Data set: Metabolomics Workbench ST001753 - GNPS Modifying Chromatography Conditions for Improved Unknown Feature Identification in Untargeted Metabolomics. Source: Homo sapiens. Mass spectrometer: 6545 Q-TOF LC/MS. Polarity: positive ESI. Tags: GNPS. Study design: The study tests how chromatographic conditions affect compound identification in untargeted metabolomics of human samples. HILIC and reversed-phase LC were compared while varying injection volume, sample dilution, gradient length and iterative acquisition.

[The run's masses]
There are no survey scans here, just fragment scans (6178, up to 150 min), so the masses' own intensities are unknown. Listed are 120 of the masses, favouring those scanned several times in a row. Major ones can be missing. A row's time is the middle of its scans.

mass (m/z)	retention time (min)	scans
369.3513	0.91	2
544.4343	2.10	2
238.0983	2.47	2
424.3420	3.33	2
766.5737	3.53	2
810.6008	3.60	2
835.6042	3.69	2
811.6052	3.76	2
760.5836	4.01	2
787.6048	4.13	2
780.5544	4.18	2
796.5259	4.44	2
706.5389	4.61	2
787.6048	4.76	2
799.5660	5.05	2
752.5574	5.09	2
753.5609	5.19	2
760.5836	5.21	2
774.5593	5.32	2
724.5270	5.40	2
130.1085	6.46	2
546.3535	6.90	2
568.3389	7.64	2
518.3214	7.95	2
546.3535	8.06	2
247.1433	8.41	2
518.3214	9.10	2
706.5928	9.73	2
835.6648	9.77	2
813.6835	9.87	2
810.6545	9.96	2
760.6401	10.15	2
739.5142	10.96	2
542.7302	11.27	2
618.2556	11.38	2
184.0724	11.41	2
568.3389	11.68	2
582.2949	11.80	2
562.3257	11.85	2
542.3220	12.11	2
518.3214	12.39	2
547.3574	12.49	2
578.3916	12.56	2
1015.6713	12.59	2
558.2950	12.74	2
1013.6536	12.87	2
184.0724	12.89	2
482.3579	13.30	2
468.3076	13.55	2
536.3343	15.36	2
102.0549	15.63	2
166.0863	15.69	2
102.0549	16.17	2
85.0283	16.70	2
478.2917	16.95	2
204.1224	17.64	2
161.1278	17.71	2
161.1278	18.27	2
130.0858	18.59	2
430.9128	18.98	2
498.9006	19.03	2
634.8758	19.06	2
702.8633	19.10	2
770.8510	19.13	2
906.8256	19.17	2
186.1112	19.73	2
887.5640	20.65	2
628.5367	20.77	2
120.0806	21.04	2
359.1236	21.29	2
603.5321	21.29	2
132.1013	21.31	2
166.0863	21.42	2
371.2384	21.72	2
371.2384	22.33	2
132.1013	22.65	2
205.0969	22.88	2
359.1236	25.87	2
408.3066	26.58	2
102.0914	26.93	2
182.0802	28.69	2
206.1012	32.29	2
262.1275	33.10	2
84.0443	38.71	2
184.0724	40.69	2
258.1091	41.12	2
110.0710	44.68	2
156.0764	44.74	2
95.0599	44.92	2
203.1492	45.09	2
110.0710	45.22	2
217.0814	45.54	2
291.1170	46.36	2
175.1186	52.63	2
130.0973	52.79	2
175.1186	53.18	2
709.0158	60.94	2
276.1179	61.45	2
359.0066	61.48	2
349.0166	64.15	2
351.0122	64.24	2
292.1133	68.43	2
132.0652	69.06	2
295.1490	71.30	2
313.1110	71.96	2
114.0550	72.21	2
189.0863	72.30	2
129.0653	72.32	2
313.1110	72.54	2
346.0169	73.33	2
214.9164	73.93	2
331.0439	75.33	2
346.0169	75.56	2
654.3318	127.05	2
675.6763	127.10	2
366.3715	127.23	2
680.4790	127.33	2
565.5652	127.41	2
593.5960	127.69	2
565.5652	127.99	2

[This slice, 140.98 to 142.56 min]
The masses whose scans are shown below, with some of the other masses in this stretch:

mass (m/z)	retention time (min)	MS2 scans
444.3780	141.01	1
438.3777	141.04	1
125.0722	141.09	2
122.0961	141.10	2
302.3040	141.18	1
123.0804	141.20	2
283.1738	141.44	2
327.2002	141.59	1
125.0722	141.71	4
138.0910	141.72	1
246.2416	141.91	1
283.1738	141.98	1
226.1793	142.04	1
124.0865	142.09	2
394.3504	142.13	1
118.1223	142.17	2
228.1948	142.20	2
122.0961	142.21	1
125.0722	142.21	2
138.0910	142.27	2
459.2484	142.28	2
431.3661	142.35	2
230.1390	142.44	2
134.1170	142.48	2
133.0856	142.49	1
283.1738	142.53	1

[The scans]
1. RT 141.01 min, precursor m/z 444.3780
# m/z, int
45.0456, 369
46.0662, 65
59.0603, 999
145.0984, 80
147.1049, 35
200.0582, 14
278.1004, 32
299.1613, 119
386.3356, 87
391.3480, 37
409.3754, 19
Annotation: By mass alone: 59.0603 C2H7N2+. Formula candidates: C24H50N3O4+, score 0.40.

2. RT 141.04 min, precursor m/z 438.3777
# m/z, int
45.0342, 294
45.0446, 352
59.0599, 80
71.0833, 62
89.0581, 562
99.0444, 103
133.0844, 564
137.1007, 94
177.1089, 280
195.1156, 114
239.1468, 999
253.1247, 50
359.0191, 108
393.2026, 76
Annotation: By mass alone: 99.0444 C5H7O2+, 59.0599 C2H7N2+, 45.0342 C2H5O+.

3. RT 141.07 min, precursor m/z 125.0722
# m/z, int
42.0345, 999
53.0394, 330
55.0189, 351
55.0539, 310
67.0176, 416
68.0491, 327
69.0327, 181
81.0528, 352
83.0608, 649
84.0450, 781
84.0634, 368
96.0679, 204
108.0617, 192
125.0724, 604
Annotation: Losses from the precursor: C2H2O to 83.0608. By mass alone: 84.0450 C4H6NO+, 83.0608 C4H7N2+, 68.0491 C4H6N+, 55.0539 C4H7+, 53.0394 C4H5+, 42.0345 C2H4N+.

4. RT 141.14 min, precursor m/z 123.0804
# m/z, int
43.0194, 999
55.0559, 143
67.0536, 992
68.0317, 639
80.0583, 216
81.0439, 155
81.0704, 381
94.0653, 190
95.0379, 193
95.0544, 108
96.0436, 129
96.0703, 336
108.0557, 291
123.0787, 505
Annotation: Best ion formula, uncertain: C8H11O+.

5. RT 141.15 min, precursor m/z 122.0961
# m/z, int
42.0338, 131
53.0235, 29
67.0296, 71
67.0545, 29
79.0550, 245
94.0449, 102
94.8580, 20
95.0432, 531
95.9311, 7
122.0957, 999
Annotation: Ion formula C8H12N+; adduct and structure open. This scan alone may not settle the call.

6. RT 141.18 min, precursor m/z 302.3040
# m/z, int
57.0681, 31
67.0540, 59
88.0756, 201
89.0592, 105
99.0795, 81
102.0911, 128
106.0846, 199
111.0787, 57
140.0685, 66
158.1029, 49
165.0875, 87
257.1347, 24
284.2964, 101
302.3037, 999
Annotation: Ion formula C18H40NO2+; adduct and structure open.

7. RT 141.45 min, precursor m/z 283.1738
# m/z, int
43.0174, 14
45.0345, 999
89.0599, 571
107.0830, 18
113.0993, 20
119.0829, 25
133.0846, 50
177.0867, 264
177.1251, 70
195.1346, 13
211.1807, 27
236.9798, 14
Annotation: Best ion formula, uncertain: C12H27O7+. Another ion of the same compound would help confirm this.

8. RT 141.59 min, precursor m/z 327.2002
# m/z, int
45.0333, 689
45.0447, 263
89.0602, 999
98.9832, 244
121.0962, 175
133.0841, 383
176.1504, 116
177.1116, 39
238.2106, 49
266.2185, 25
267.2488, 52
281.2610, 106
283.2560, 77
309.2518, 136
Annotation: [M+H]+ of C14H30O8; probably heptaethylene glycol, OCCOCCOCCOCCOCCOCCOCCO or a near isomer. Estimated probability 0.82. Class: Organooxygen compounds.
Peak assignments: 45.0333 C2H5O+; 89.0602 C4H9O2+
Chance of each structure for C14H30O8 [M+H]+: heptaethylene glycol, OCCOCCOCCOCCOCCOCCOCCO: 46%; not listed: 54%

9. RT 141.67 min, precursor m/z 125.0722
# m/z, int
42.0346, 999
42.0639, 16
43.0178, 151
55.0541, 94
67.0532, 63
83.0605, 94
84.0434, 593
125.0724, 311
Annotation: Ion formula C6H9N2O+; adduct and structure open. Estimated probability 0.91.
Peak assignments: 42.0346 C2H4N+ loss of C4H5NO; 43.0178 C2H3O+ loss of C4H6N2; 55.0541 C4H7+ loss of C2H2N2O; 67.0532 C5H7+ loss of CH2N2O; 83.0605 C4H7N2+ loss of C2H2O; 84.0434 C4H6NO+ loss of C2H3N

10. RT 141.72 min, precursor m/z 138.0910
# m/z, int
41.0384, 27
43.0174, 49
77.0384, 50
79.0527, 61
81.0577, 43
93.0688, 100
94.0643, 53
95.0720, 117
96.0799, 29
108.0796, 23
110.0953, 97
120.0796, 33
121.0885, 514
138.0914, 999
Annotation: Ion C8H12NO+, likely [M+H]+ of C8H11NO; structure open. Estimated probability 0.74.
Peak assignments: 41.0384 C3H5+ loss of C5H7NO; 43.0174 C2H3O+ loss of C6H9N; 77.0384 C6H5+ loss of C2H7NO; 93.0688 C7H9+ loss of CH3NO; 94.0643 C6H8N+ loss of C2H4O; 96.0799 C6H10N+ loss of C2H2O; 108.0796 C7H10N+ loss of CH2O; 110.0953 C7H12N+ loss of CO; 120.0796 C8H10N+ loss of H2O; 121.0885 C8H11N+•; 138.0914 C8H12NO+ (precursor)
Chance of each structure: 2,4,6-Trimethylpyridine 1-oxide, Cc1cc(C)[n+]([O-])c(C)c1 as [M+H]+: 25%; 1-hydroxy-2,4,5-trimethylpyridin-1-ium, Cc1cc(C)[n+](O)cc1C as [M]+: 13%; 1-hydroxy-2,3,6-trimethylpyridin-1-ium, Cc1ccc(C)[n+](O)c1C as [M]+: 9%; 1-hydroxy-2,3,4-trimethylpyridin-1-ium, Cc1cc[n+](O)c(C)c1C as [M]+: 7%; 2,3,5-trimethyl-1-oxidopyridin-1-ium, Cc1cc(C)c(C)[n+]([O-])c1 as [M+H]+: 4%; not listed: 42%

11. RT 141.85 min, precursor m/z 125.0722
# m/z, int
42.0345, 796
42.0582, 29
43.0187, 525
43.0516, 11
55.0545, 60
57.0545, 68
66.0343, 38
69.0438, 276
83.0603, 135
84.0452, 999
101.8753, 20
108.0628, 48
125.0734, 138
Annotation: Ion formula C6H9N2O+; adduct and structure open. Estimated probability 0.91.
Peak assignments: 42.0345 C2H4N+ loss of C4H5NO; 43.0187 C2H3O+ loss of C4H6N2; 55.0545 C4H7+ loss of C2H2N2O; 69.0438 C3H5N2+ loss of C3H4O; 83.0603 C4H7N2+ loss of C2H2O; 84.0452 C4H6NO+ loss of C2H3N

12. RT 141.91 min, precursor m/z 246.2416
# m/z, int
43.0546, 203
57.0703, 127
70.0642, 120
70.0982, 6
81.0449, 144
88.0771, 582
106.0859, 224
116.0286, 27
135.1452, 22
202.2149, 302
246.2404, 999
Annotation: By mass alone: 106.0859 C4H12NO2+, 57.0703 C4H9+, 43.0546 C3H7+.

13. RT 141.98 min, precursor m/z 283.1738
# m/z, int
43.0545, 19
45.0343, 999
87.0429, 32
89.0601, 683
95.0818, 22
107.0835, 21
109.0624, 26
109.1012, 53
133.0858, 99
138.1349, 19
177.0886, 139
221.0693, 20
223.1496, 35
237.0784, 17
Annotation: C12H26O7, seen as [M+H]+; assigned to Hexaethylene glycol, OCCOCCOCCOCCOCCOCCO. Estimated probability 0.95. Class: Organooxygen compounds.
Peak assignments: 45.0343 C2H5O+; 89.0601 C4H9O2+ from *CCOCCO; 109.1012 C8H13+; 133.0858 C6H13O3+ from *CCOCCOCCO
Chance of each structure for C12H26O7 [M+H]+: Hexaethylene glycol, OCCOCCOCCOCCOCCOCCO: 95%; not listed: 5%

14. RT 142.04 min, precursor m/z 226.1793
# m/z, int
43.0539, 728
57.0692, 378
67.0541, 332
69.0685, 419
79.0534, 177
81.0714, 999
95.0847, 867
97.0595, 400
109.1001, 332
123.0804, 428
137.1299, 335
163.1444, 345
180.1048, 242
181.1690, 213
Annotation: Ion formula C13H24NO2+; adduct and structure open. Estimated probability 0.99.
Peak assignments: 43.0539 C3H7+; 57.0692 C4H9+; 67.0541 C5H7+; 79.0534 C6H7+; 95.0847 C7H11+; 109.1001 C8H13+; 123.0804 C8H11O+

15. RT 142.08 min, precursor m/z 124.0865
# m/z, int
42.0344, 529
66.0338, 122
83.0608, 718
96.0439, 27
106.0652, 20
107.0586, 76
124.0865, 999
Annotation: Ion formula C6H10N3+; adduct and structure open. Estimated probability 1.00.
Peak assignments: 42.0344 C2H4N+ loss of C4H6N2; 66.0338 C4H4N+ loss of C2H6N2; 83.0608 C4H7N2+ loss of C2H3N; 124.0865 C6H10N3+ (precursor)

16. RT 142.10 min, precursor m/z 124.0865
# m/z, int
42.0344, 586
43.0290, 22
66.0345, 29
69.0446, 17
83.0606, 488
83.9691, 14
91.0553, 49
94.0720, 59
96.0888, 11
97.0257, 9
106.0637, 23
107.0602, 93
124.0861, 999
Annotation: Ion formula C6H10N3+; adduct and structure open. Estimated probability 1.00.
Peak assignments: 42.0344 C2H4N+ loss of C4H6N2; 66.0345 C4H4N+ loss of C2H6N2; 83.0606 C4H7N2+ loss of C2H3N; 107.0602 C6H7N2+ loss of NH3; 124.0861 C6H10N3+ (precursor)

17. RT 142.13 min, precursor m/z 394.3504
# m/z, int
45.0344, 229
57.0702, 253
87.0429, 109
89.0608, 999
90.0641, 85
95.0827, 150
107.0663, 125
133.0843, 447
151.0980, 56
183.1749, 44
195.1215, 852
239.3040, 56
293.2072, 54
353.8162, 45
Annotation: By mass alone: 87.0429 C4H7O2+, 57.0702 C4H9+.

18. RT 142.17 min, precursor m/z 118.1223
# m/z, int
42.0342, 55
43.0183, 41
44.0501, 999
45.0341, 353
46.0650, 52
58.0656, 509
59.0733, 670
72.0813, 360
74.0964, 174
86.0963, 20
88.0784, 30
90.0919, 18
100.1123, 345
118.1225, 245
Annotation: C6H15NO, [M+H]+: N,N-Diethylethanolamine or an isomer (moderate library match). CCN(CC)CCO. Belongs to Organonitrogen compounds.
Peak assignments: 44.0501 C2H6N+ loss of C4H10O; 45.0341 C2H5O+ loss of C4H11N; 46.0650 C2H8N+ loss of C4H8O; 58.0656 C3H8N+ loss of C3H8O; 72.0813 C4H10N+ loss of C2H6O; 74.0964 C4H12N+ loss of C2H4O; 100.1123 C6H14N+ loss of H2O; 118.1225 C6H16NO+ (precursor)

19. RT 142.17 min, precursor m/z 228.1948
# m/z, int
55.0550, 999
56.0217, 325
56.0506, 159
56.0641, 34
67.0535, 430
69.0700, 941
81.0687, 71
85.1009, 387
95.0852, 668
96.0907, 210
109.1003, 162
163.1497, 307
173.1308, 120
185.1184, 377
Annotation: Ion formula C13H26NO2+; adduct and structure open. Estimated probability 0.99.
Peak assignments: 55.0550 C4H7+; 67.0535 C5H7+; 69.0700 C5H9+; 85.1009 C6H13+; 95.0852 C7H11+; 109.1003 C8H13+

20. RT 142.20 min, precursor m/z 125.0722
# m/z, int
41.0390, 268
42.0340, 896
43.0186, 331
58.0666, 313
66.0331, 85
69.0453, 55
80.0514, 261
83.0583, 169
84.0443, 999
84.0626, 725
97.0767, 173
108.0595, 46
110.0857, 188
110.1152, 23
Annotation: Ion formula C6H9N2O+; adduct and structure open. Estimated probability 0.91.
Peak assignments: 41.0390 C3H5+ loss of C3H4N2O; 42.0340 C2H4N+ loss of C4H5NO; 43.0186 C2H3O+ loss of C4H6N2; 66.0331 C4H4N+ loss of C2H5NO; 69.0453 C3H5N2+ loss of C3H4O; 84.0443 C4H6NO+ loss of C2H3N; 97.0767 C5H9N2+ loss of CO

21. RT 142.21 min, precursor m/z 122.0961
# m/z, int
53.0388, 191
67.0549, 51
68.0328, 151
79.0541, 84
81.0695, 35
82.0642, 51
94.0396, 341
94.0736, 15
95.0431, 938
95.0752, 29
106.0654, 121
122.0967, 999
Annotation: Ion C8H12N+, likely [M+H]+ of C8H11N; structure open.

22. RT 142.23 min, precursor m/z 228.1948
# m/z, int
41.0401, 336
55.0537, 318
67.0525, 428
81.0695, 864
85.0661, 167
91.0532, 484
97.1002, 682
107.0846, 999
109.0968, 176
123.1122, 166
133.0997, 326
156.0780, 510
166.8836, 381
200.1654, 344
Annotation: Ion formula C13H26NO2+; adduct and structure open. Estimated probability 0.95.
Peak assignments: 55.0537 C4H7+; 81.0695 C6H9+; 91.0532 C7H7+; 97.1002 C7H13+; 107.0846 C8H11+; 200.1654 C11H22NO2+ loss of C2H4

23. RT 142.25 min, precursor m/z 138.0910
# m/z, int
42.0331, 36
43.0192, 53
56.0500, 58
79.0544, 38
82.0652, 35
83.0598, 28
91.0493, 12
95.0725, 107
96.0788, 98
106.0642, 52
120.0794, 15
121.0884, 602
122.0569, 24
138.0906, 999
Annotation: Ion formula C8H12NO+; adduct and structure open. Estimated probability 0.99.
Peak assignments: 42.0331 C2H4N+ loss of C6H8O; 56.0500 C3H6N+ loss of C5H6O; 79.0544 C6H7+ loss of C2H5NO; 82.0652 C5H8N+ loss of C3H4O; 106.0642 C7H8N+ loss of CH4O; 121.0884 C8H11N+•; 138.0906 C8H12NO+ (precursor)
Chance of each structure: 2,4,6-Trimethylpyridine 1-oxide, Cc1cc(C)[n+]([O-])c(C)c1 as [M+H]+: 17%; 1-hydroxy-3,4,5-trimethylpyridin-1-ium, Cc1c[n+](O)cc(C)c1C as [M]+: 9%; 1-hydroxy-2,3,4-trimethylpyridin-1-ium, Cc1cc[n+](O)c(C)c1C as [M]+: 9%; 1-hydroxy-2,3,6-trimethylpyridin-1-ium, Cc1ccc(C)[n+](O)c1C as [M]+: 8%; 2,4,5-trimethyl-1-oxidopyridin-1-ium, Cc1cc(C)[n+]([O-])cc1C as [M+H]+: 4%; not listed: 53%

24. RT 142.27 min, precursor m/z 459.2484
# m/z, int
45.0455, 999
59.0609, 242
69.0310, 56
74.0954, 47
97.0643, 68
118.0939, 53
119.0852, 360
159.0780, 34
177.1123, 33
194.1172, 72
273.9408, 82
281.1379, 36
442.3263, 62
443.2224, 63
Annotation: Formula candidates: C26H36KN4O+, score 0.54. The first would be C26H36N4O as [M+K]+. If C26H36KN4O+: assigned ions: 443.2224 C25H32KN4O+, 119.0852 C9H11+, 97.0643 C6H9O+, 74.0954 C4H12N+, 59.0609 C2H7N2+.

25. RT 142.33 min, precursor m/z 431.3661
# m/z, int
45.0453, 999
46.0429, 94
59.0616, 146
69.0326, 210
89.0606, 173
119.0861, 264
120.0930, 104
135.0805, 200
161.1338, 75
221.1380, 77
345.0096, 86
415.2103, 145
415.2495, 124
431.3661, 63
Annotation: By mass alone: 135.0805 C9H11O+, 119.0861 C9H11+.

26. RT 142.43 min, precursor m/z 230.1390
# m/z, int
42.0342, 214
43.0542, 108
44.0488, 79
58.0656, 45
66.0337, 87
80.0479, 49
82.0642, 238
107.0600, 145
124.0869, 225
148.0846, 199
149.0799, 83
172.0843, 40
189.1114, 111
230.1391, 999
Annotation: Ion formula C12H16N5+; adduct and structure open. Estimated probability 0.94. Class: Diazines.
Peak assignments: 42.0342 C2H4N+; 43.0542 C3H7+; 44.0488 C2H6N+; 58.0656 C3H8N+; 66.0337 C4H4N+; 82.0642 C5H8N+; 107.0600 C6H7N2+; 124.0869 C6H10N3+; 230.1391 C12H16N5+ (precursor)

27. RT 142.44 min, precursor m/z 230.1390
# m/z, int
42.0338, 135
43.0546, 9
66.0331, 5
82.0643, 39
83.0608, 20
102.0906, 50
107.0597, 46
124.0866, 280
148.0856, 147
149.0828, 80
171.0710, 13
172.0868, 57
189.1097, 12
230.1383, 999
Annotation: Ion formula C12H16N5+; adduct and structure open. Estimated probability 0.94. Class: Diazines.
Peak assignments: 42.0338 C2H4N+; 82.0643 C5H8N+; 83.0608 C4H7N2+; 107.0597 C6H7N2+; 124.0866 C6H10N3+; 149.0828 C7H9N4+ loss of C5H7N; 172.0868 C10H10N3+ loss of C2H6N2; 230.1383 C12H16N5+ (precursor)

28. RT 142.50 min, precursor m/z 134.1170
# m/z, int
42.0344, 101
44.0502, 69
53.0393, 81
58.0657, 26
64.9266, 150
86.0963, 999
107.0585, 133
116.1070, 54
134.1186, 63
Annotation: Ion C6H16NO2+, likely [M+H]+ of C6H15NO2; structure open. Estimated probability 0.94.
Peak assignments: 42.0344 C2H4N+; 44.0502 C2H6N+ loss of C4H10O2; 53.0393 C4H5+; 86.0963 C5H12N+ loss of CH4O2; 116.1070 C6H14NO+ loss of H2O; 134.1186 C6H16NO2+ (precursor)

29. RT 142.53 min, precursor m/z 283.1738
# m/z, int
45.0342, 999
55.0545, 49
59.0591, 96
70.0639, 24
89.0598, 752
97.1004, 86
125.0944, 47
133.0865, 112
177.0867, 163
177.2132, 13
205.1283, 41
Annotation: C12H26O7, seen as [M+H]+; assigned to Hexaethylene glycol, OCCOCCOCCOCCOCCOCCO. Estimated probability 0.95. Class: Organooxygen compounds.
Peak assignments: 45.0342 C2H5O+; 55.0545 C4H7+; 89.0598 C4H9O2+ from *CCOCCO; 97.1004 C7H13+; 133.0865 C6H13O3+ from *CCOCCOCCO
Chance of each structure for C12H26O7 [M+H]+: Hexaethylene glycol, OCCOCCOCCOCCOCCOCCO: 95%; not listed: 5%

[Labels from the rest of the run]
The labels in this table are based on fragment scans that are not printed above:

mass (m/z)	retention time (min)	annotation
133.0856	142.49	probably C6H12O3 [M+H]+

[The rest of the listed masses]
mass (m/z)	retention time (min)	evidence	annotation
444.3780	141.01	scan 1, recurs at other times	not assigned (perhaps background, or a peak's tail)
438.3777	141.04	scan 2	not assigned
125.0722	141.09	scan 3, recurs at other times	not assigned (perhaps background, or a peak's tail)
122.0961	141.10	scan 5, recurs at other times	probably C8H12N+ (perhaps background, or a peak's tail)
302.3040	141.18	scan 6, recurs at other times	probably C18H40NO2+ (perhaps background, or a peak's tail)
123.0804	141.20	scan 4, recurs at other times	tentatively C8H11O+ (perhaps background, or a peak's tail)
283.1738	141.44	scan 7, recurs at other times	tentatively C12H27O7+ (perhaps background, or a peak's tail)
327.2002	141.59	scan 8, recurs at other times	likely heptaethylene glycol or an isomer, C14H30O8 [M+H]+, usually a lab contaminant (perhaps background, or a peak's tail)
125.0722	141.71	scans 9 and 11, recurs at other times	C6H9N2O+ (perhaps background, or a peak's tail)
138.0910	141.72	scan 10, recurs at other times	probably C8H11NO [M+H]+ (perhaps background, or a peak's tail)
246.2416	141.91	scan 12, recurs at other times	not assigned (perhaps background, or a peak's tail)
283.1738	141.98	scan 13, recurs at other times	Hexaethylene glycol, C12H26O7 [M+H]+, usually a lab contaminant (perhaps background, or a peak's tail)
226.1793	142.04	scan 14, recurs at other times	C13H24NO2+ (perhaps background, or a peak's tail)
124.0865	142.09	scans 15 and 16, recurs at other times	C6H10N3+ (perhaps background, or a peak's tail)
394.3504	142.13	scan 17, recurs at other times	not assigned (perhaps background, or a peak's tail)
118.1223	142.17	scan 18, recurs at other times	tentatively N,N-Diethylethanolamine or an isomer, C6H15NO [M+H]+, usually a lab contaminant (perhaps background, or a peak's tail)
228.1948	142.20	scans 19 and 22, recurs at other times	C13H26NO2+ (perhaps background, or a peak's tail)
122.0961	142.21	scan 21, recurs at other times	probably C8H11N [M+H]+ (perhaps background, or a peak's tail)
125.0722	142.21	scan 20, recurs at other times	C6H9N2O+ (perhaps background, or a peak's tail)
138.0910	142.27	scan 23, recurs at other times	C8H12NO+ (perhaps background, or a peak's tail)
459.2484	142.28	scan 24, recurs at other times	not assigned (perhaps background, or a peak's tail)
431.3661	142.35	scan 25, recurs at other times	not assigned (perhaps background, or a peak's tail)
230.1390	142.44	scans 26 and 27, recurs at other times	C12H16N5+ (perhaps background, or a peak's tail)
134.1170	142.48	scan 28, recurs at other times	probably C6H15NO2 [M+H]+ (perhaps background, or a peak's tail)
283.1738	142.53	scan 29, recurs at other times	Hexaethylene glycol, C12H26O7 [M+H]+, usually a lab contaminant (perhaps background, or a peak's tail)